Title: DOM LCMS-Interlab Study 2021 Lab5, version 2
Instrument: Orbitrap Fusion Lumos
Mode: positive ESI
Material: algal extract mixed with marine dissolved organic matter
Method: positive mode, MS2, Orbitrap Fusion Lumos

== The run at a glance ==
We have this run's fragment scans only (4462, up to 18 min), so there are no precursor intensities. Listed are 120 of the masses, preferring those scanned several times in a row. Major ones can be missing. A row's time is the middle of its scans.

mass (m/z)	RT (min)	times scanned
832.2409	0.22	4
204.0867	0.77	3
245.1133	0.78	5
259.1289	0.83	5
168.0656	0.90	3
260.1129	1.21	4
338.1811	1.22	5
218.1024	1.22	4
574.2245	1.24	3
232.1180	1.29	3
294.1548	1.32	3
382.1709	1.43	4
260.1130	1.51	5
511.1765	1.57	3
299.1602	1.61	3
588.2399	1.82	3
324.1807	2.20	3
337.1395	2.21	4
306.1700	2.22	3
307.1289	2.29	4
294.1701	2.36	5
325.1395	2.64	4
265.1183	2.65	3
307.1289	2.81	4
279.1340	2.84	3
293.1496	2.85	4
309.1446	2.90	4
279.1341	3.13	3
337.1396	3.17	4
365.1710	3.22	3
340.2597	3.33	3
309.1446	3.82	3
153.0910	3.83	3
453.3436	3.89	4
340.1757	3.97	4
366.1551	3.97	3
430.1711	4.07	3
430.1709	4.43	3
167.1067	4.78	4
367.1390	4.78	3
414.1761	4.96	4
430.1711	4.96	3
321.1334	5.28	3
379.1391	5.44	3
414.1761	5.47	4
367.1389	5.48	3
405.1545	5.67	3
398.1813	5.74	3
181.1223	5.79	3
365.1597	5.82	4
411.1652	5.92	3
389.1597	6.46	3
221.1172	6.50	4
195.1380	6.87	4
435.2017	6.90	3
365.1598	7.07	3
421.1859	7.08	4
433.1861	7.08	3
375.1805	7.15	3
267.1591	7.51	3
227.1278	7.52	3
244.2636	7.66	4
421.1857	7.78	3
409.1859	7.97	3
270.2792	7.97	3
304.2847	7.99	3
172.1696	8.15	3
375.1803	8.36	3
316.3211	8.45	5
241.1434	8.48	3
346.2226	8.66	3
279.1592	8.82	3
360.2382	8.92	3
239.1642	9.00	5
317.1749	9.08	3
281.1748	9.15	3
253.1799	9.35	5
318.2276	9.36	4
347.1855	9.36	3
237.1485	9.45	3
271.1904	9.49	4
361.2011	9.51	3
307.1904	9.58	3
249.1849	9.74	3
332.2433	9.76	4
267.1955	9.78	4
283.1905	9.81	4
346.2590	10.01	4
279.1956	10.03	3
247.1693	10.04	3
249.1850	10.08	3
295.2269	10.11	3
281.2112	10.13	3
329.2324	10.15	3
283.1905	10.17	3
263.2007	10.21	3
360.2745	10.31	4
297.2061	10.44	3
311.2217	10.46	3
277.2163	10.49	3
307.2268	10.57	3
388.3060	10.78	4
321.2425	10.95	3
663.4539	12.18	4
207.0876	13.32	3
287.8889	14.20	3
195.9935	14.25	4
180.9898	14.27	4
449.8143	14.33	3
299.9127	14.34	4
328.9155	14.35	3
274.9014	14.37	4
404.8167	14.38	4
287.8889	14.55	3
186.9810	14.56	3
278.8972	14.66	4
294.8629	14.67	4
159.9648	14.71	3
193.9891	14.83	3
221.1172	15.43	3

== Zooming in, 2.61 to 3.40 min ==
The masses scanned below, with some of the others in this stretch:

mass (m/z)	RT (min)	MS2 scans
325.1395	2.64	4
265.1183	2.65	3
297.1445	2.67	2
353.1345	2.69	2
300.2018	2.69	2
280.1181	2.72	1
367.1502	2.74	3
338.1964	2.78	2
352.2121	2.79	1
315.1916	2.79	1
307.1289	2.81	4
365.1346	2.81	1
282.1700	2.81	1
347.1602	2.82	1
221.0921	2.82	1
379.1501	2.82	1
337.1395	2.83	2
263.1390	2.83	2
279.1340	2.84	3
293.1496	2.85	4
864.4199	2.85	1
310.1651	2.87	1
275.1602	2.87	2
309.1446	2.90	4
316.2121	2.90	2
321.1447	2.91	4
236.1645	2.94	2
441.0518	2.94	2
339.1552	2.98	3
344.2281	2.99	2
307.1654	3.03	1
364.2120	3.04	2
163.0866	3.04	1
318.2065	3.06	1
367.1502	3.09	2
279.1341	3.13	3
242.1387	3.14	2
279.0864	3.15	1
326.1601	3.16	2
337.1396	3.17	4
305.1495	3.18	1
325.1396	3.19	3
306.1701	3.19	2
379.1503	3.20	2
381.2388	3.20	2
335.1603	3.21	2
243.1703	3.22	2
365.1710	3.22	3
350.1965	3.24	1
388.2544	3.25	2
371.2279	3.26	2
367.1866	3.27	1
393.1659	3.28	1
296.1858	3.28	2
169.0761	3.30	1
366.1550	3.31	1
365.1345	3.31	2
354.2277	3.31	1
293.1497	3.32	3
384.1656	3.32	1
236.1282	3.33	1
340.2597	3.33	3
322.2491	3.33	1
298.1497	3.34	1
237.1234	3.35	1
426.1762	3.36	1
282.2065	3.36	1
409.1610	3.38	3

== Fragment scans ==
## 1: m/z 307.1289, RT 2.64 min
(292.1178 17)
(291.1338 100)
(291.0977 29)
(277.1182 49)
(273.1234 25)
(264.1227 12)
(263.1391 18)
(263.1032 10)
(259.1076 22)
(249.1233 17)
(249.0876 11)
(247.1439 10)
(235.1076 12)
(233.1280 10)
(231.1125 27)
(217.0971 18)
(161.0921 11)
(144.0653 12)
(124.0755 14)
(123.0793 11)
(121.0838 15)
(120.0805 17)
The ion is C15H19N2O5+. A better scan would help confirm this. Estimated probability 0.96.
Fragment ions:
  m/z 120.0805 C8H10N+
  m/z 123.0793 C8H11O+
  m/z 124.0755 C7H10NO+
  m/z 144.0653 C6H10NO3+
  m/z 161.0921 C6H13N2O3+
  m/z 217.0971 C12H13N2O2+
  m/z 231.1125 C13H15N2O2+
  m/z 233.1280 C13H17N2O2+
  m/z 235.1076 C12H15N2O3+
  m/z 249.1233 C13H17N2O3+
  m/z 259.1076 C14H15N2O3+
  m/z 263.1391 C14H19N2O3+
  m/z 264.1227 C14H18NO4+
  m/z 277.1182 C14H17N2O4+
  m/z 291.0977 C14H15N2O5+

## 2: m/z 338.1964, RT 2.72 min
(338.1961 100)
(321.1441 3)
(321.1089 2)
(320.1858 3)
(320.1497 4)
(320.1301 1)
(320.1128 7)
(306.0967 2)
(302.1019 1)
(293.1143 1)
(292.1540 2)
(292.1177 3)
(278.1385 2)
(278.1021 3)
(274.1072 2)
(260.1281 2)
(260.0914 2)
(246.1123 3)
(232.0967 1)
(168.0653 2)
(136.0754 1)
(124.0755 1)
The ion is C18H28NO5+. Another ion of the same compound would help confirm this.

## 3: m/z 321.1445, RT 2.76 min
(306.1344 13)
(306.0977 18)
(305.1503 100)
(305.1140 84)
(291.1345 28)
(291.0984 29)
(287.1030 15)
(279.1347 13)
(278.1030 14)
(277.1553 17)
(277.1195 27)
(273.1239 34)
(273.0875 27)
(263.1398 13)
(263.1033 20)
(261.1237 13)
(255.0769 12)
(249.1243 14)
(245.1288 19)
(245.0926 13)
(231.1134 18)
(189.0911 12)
The ion is C16H21N2O5+. A better scan would help confirm this.

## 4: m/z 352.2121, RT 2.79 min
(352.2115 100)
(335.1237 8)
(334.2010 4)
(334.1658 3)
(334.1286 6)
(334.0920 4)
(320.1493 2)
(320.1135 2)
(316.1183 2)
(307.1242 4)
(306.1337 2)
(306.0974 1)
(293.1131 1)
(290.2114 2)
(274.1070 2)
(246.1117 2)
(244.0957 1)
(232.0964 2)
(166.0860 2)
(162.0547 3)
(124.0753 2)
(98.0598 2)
Tentative composition C19H30NO5+. Another ion of the same compound would help confirm this.

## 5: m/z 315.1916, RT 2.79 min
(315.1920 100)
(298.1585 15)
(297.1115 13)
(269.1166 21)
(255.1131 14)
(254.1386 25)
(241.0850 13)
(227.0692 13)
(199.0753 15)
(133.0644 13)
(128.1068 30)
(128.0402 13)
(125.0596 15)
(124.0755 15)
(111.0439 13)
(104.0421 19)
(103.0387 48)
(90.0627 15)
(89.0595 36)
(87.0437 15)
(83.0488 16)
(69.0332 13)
Tentative formulas, best first: C15H27N2O5+, score 0.14. By mass alone: 128.1068 C7H14NO+, 125.0596 C7H9O2+, 124.0755 C7H10NO+, 111.0439 C6H7O2+, 103.0387 C4H7O3+, 89.0595 C4H9O2+, 87.0437 C4H7O2+, 83.0488 C5H7O+, 69.0332 C4H5O+. Possible markers: 89.0595 (polyethylene glycol unit).

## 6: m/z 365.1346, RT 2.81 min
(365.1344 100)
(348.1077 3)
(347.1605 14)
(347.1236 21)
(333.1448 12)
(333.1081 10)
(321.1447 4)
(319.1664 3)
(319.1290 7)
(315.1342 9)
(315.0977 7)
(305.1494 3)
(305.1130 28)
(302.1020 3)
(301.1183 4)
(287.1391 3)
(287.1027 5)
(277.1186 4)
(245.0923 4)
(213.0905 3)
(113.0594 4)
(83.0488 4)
Tentative composition C17H21N2O7+. Estimated probability 0.61.
Fragment ions:
  m/z 83.0488 C5H7O+
  m/z 113.0594 C6H9O2+
  m/z 213.0905 C14H13O2+
  m/z 245.0923 C13H13N2O3+
  m/z 277.1186 C14H17N2O4+
  m/z 287.1027 C15H15N2O4+
  m/z 287.1391 C16H19N2O3+
  m/z 301.1183 C16H17N2O4+
  m/z 302.1020 C16H16NO5+
  m/z 305.1130 C15H17N2O5+
  m/z 315.0977 C16H15N2O5+
  m/z 319.1290 C16H19N2O5+
  m/z 321.1447 C16H21N2O5+
  m/z 333.1081 C16H17N2O6+
  m/z 347.1236 C17H19N2O6+
  m/z 348.1077 C17H18NO7+
  m/z 365.1344 precursor

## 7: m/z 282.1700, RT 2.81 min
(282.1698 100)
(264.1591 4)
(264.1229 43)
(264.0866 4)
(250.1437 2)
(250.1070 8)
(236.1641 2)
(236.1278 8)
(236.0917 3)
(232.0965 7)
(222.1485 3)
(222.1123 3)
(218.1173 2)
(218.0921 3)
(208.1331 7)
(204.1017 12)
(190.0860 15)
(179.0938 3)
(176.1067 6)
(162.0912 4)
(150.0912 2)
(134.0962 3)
Likely formula C15H23NO4 ([M+H]+, ion C15H24NO4+).

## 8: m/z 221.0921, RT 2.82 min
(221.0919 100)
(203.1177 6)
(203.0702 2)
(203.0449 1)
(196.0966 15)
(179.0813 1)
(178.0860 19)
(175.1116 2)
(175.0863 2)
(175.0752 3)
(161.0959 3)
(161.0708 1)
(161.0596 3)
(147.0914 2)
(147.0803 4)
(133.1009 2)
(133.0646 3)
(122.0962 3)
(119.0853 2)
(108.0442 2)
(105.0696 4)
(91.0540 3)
Tentative composition C11H13N2O3+. Estimated probability 0.79.
Fragment ions:
  m/z 91.0540 C7H7+
  m/z 105.0696 C8H9+
  m/z 108.0442 C6H6NO+
  m/z 119.0853 C9H11+
  m/z 122.0962 C8H12N+
  m/z 133.0646 C9H9O+
  m/z 133.1009 C10H13+
  m/z 147.0803 C10H11O+
  m/z 147.0914 C9H11N2+
  m/z 161.0596 C10H9O2+
  m/z 161.0708 C9H9N2O+
  m/z 175.0863 C10H11N2O+
  m/z 178.0860 C10H12NO2+
  m/z 179.0813 C9H11N2O2+
  m/z 221.0919 precursor

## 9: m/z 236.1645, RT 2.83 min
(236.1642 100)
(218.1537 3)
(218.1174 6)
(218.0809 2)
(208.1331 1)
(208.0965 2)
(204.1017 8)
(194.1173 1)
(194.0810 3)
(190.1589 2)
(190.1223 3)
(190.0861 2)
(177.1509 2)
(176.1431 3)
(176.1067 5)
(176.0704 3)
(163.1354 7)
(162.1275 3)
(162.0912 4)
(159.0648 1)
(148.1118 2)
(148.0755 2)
Likely formula C14H21NO2 ([M+H]+, ion C14H22NO2+). Estimated probability 0.85.
Fragment ions:
  m/z 148.0755 C9H10NO+
  m/z 148.1118 C10H14N+
  m/z 162.0912 C10H12NO+
  m/z 162.1275 C11H16N+
  m/z 163.1354 C11H17N+•
  m/z 176.1067 C11H14NO+
  m/z 176.1431 C12H18N+
  m/z 177.1509 C12H19N+•
  m/z 190.1223 C12H16NO+
  m/z 190.1589 C13H20N+
  m/z 194.1173 C11H16NO2+
  m/z 208.1331 C12H18NO2+
  m/z 218.1537 C14H20NO+
  m/z 236.1642 precursor

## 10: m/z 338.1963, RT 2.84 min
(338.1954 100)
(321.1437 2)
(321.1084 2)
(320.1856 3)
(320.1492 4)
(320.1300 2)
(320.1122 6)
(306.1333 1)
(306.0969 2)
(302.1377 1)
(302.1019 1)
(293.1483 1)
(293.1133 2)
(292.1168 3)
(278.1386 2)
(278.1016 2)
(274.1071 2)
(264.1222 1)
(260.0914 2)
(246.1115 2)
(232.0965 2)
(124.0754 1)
Tentative composition C18H28NO5+. Another ion of the same compound would help confirm this.

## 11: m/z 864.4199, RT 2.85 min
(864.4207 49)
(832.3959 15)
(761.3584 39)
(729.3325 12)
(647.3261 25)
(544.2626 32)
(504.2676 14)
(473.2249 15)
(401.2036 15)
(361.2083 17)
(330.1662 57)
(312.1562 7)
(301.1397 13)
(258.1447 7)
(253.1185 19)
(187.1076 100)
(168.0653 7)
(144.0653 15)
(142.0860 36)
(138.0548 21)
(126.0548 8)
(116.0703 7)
Likely formula C36H61N7O17 ([M+H]+, ion C36H62N7O17+). Estimated probability 0.90. Likely class: Carboxylic acids and derivatives.
Fragment ions:
  m/z 116.0703 C5H10NO2+
  m/z 126.0548 C6H8NO2+
  m/z 138.0548 C7H8NO2+
  m/z 142.0860 C7H12NO2+
  m/z 144.0653 C6H10NO3+
  m/z 168.0653 C8H10NO3+
  m/z 187.1076 C8H15N2O3+
  m/z 312.1562 C15H18N7O+
  m/z 361.2083 C15H29N4O6+
  m/z 401.2036 C19H31NO8+•
  m/z 544.2626 C25H40N2O11+•
  m/z 647.3261 C31H51O14+
  m/z 761.3584 C35H51N7O12+•
  m/z 864.4207 precursor

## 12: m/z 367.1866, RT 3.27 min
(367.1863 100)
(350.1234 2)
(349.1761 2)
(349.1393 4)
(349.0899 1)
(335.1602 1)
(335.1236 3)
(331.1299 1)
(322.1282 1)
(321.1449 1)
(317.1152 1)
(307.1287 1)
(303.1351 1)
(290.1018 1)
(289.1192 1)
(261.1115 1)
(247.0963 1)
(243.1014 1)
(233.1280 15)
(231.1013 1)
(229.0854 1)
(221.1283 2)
Tentative composition C18H27N2O6+. Another ion of the same compound would help confirm this. Estimated probability 0.81.
Fragment ions:
  m/z 221.1283 C12H17N2O2+
  m/z 231.1013 C14H15O3+
  m/z 233.1280 C13H17N2O2+
  m/z 243.1014 C15H15O3+
  m/z 247.0963 C14H15O4+
  m/z 261.1115 C15H17O4+
  m/z 290.1018 C15H16NO5+
  m/z 307.1287 C15H19N2O5+
  m/z 322.1282 C16H20NO6+
  m/z 335.1602 C17H23N2O5+
  m/z 349.1761 C18H25N2O5+
  m/z 367.1863 precursor

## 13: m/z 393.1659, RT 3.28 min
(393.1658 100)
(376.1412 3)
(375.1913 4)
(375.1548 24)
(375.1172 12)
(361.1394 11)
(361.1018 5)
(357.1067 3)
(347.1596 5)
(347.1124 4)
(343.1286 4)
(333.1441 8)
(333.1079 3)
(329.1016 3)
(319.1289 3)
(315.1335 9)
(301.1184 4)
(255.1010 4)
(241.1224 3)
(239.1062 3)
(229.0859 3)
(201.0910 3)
Tentative composition C19H25N2O7+. A better scan would help confirm this. Estimated probability 0.80.
Fragment ions:
  m/z 201.0910 C13H13O2+
  m/z 229.0859 C14H13O3+
  m/z 239.1062 C16H15O2+
  m/z 241.1224 C16H17O2+
  m/z 255.1010 C16H15O3+
  m/z 301.1184 C16H17N2O4+
  m/z 315.1335 C17H19N2O4+
  m/z 319.1289 C16H19N2O5+
  m/z 329.1016 C18H17O6+
  m/z 333.1079 C16H17N2O6+
  m/z 333.1441 C17H21N2O5+
  m/z 343.1286 C18H19N2O5+
  m/z 347.1124 C18H19O7+
  m/z 347.1596 C18H23N2O5+
  m/z 361.1394 C18H21N2O6+
  m/z 375.1548 C19H23N2O6+
  m/z 393.1658 precursor

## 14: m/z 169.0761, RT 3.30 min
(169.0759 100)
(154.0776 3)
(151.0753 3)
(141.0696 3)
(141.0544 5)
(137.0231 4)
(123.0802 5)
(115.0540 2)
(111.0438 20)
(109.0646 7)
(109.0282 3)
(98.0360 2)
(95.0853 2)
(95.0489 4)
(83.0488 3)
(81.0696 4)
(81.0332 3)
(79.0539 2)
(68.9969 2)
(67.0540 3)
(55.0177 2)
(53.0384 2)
By mass alone: 141.0696 C11H9+, 115.0540 C9H7+, 95.0853 C7H11+, 81.0696 C6H9+, 79.0539 C6H7+, 67.0540 C5H7+, 53.0384 C4H5+.

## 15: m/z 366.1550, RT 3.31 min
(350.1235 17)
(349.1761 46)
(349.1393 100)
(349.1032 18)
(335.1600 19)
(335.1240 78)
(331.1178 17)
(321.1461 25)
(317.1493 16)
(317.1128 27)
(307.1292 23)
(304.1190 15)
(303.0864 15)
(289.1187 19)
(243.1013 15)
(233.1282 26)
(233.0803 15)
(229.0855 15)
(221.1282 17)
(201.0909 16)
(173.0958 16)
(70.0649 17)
Likely formula C18H20O7 ([M+NH4]+, ion C18H24NO7+).

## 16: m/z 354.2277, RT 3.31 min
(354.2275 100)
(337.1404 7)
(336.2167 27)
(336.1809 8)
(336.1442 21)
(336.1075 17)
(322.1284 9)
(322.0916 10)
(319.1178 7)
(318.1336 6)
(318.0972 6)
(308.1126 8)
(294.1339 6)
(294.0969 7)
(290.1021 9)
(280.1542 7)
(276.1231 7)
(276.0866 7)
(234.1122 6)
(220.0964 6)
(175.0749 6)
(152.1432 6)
Tentative composition C19H32NO5+. This spectrum alone may not be enough to confirm it.

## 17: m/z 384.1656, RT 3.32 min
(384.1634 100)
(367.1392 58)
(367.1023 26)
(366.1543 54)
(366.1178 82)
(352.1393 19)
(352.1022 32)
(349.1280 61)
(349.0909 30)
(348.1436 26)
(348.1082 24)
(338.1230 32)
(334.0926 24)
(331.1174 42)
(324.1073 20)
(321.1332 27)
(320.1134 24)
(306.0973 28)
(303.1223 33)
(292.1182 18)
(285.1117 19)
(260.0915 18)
The ion is C18H26NO8+. Estimated probability 0.98.
Fragment ions:
  m/z 285.1117 C17H17O4+
  m/z 292.1182 C15H18NO5+
  m/z 303.1223 C17H19O5+
  m/z 306.0973 C15H16NO6+
  m/z 321.1332 C17H21O6+
  m/z 324.1073 C15H18NO7+
  m/z 331.1174 C18H19O6+
  m/z 338.1230 C16H20NO7+
  m/z 348.1436 C18H22NO6+
  m/z 349.1280 C18H21O7+
  m/z 352.1393 C17H22NO7+
  m/z 366.1543 C18H24NO7+
  m/z 384.1634 precursor

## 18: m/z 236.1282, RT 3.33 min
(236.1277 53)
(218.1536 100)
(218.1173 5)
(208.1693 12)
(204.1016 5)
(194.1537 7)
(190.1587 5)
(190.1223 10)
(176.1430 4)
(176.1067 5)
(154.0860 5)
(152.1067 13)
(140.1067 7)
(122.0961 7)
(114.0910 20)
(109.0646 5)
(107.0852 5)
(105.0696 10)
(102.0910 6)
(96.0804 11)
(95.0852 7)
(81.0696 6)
The ion is C13H18NO3+.

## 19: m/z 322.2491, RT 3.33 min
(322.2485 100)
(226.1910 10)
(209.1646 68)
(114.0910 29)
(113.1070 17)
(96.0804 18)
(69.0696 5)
Tentative composition C18H32N3O2+. Estimated probability 0.83.
Fragment ions:
  m/z 69.0696 C5H9+
  m/z 96.0804 C6H10N+
  m/z 113.1070 C6H13N2+
  m/z 114.0910 C6H12NO+
  m/z 209.1646 C12H21N2O+
  m/z 226.1910 C12H24N3O+
  m/z 322.2485 precursor

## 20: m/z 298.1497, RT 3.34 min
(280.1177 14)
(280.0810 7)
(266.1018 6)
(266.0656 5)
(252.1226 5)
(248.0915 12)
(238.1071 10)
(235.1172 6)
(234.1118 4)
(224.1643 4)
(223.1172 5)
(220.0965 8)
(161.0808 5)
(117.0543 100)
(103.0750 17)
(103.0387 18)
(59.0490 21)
Likely formula C11H20O8 ([M+NH4]+, ion C11H24NO8+). Estimated probability 0.89. Likely class: Carboxylic acids and derivatives.
Fragment ions:
  m/z 59.0490 C3H7O+
  m/z 103.0387 C4H7O3+
  m/z 103.0750 C5H11O2+
  m/z 117.0543 C5H9O3+
  m/z 161.0808 C7H13O4+
  m/z 223.1172 C9H19O6+
  m/z 235.1172 C10H19O6+
Ranked candidates for C11H20O8 [M+NH4]+:
  0.56 COC(=O)COCCOCCOCCOCC(=O)O
  0.44 other

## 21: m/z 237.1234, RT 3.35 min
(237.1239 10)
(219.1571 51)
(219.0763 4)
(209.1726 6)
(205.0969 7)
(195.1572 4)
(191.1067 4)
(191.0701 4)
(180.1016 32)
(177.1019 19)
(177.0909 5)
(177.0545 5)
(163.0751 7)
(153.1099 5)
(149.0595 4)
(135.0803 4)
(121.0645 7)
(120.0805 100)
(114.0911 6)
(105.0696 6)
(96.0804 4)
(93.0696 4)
Tentatively methyl (2S)-2-[(2-aminoacetyl)amino]-3-phenylpropanoate, COC(=O)C(Cc1ccccc1)NC(=O)CN or a related isomer (C12H16N2O3, [M+H]+). Estimated probability 0.52. Likely class: Carboxylic acids and derivatives.
Fragment ions:
  m/z 93.0696 C7H9+
  m/z 96.0804 C6H10N+
  m/z 105.0696 C8H9+
  m/z 114.0911 C6H12NO+
  m/z 120.0805 C8H10N+
  m/z 121.0645 C8H9O+
  m/z 135.0803 C9H11O+
  m/z 149.0595 C9H9O2+
  m/z 163.0751 C10H11O2+
  m/z 177.0545 C10H9O3+
  m/z 177.0909 C11H13O2+
  m/z 177.1019 C10H13N2O+
  m/z 180.1016 C10H14NO2+
  m/z 191.0701 C11H11O3+
  m/z 205.0969 C11H13N2O2+
  m/z 237.1239 precursor

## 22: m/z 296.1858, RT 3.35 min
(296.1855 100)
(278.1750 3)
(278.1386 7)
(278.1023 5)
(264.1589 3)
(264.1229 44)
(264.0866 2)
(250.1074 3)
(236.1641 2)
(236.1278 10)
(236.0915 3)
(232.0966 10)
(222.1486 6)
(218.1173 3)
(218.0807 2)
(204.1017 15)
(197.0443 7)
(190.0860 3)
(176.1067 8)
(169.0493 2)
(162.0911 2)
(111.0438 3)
By mass alone: 169.0493 C8H9O4+, 111.0438 C6H7O2+.

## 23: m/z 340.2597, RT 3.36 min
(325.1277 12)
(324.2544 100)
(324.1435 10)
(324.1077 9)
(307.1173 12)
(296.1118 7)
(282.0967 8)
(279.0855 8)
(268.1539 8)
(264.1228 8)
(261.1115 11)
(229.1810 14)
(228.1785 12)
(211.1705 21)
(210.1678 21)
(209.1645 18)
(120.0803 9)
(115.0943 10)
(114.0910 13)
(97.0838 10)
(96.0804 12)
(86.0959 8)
The ion is C18H34N3O3+. A better scan would help confirm this. Some main peaks are unassigned, so the spectrum may be mixed.

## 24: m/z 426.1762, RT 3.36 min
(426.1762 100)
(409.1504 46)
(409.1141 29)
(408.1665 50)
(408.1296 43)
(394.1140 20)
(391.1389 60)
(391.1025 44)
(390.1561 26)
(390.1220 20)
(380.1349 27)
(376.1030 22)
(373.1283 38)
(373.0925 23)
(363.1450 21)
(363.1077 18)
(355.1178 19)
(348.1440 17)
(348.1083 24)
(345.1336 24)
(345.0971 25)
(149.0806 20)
The ion is C20H28NO9+.

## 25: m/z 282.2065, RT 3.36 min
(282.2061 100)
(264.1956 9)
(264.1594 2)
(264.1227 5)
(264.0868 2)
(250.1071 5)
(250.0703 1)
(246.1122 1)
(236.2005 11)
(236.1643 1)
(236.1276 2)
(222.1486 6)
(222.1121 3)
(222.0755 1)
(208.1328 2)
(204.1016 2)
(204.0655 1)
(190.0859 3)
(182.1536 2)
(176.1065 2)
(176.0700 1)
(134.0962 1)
The ion is C16H28NO3+.

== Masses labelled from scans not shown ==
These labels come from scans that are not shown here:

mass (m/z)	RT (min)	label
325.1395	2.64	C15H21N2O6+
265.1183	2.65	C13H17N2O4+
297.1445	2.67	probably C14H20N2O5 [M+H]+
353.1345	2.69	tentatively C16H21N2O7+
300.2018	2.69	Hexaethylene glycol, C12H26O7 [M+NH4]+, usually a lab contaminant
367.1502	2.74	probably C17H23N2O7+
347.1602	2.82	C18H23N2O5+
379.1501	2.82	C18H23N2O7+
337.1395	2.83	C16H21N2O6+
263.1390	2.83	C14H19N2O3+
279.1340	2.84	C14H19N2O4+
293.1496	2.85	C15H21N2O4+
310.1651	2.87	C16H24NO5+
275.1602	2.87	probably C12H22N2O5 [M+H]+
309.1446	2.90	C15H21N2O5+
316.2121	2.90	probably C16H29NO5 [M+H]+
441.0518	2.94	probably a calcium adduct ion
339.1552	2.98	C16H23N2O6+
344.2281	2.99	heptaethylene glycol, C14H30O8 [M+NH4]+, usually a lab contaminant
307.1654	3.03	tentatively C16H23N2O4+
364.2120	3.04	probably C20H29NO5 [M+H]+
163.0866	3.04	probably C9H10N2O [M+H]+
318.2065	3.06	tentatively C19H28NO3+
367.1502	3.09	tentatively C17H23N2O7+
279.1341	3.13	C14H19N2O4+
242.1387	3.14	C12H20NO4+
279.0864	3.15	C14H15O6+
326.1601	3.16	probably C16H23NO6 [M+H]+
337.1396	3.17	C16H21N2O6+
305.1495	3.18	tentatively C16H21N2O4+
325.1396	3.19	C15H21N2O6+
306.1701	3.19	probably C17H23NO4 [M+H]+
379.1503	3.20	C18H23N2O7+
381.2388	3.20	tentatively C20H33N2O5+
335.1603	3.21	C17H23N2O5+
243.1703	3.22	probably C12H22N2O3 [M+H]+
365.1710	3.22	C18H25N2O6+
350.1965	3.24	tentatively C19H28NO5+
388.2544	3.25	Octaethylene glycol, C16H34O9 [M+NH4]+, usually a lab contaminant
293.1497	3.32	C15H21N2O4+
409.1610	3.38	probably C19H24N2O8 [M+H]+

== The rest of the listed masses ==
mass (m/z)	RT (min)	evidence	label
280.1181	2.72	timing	probably [M+H-NH3]+ of the molecule that gives 297.1445 (C14H20N2O5)
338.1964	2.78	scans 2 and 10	probably C18H28NO5+
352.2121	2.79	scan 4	tentatively C19H30NO5+
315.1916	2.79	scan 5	unknown
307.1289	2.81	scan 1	probably C15H19N2O5+
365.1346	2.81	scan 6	tentatively C17H21N2O7+
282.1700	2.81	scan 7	probably C15H23NO4 [M+H]+
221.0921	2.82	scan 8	tentatively C11H13N2O3+
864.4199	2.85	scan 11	probably C36H61N7O17 [M+H]+
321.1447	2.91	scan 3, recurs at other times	probably C16H21N2O5+ (perhaps background, or a peak's tail)
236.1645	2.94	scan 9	probably C14H21NO2 [M+H]+
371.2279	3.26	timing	probably [M+H]+ of the molecule that gives 388.2544 (Octaethylene glycol), usually a lab contaminant
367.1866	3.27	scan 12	tentatively C18H27N2O6+
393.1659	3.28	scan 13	tentatively C19H25N2O7+
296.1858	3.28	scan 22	unknown
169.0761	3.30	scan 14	unknown
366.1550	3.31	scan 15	probably C18H20O7 [M+NH4]+
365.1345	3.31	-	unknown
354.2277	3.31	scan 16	tentatively C19H32NO5+
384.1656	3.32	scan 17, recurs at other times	C18H26NO8+ (perhaps background, or a peak's tail)
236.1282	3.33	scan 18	probably C13H18NO3+
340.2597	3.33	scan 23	probably C18H34N3O3+ (the spectrum may be mixed)
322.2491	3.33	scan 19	tentatively C18H32N3O2+
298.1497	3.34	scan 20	probably C11H20O8 [M+NH4]+
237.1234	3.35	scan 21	tentatively methyl (2S)-2-[(2-aminoacetyl)amino]-3-phenylpropanoate or an isomer, C12H16N2O3 [M+H]+
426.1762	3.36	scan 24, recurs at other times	probably C20H28NO9+ (perhaps background, or a peak's tail)
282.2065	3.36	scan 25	probably C16H28NO3+

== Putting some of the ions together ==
- At 2.67 min, 2 masses probably come from one molecule, C14H20N2O5: 297.1445 [M+H]+ and 280.1181 [M+H-NH3]+.
- At 3.25 min, 2 masses probably come from one molecule, Octaethylene glycol (C16H34O9), usually a lab contaminant: 388.2544 [M+NH4]+ and 371.2279 [M+H]+.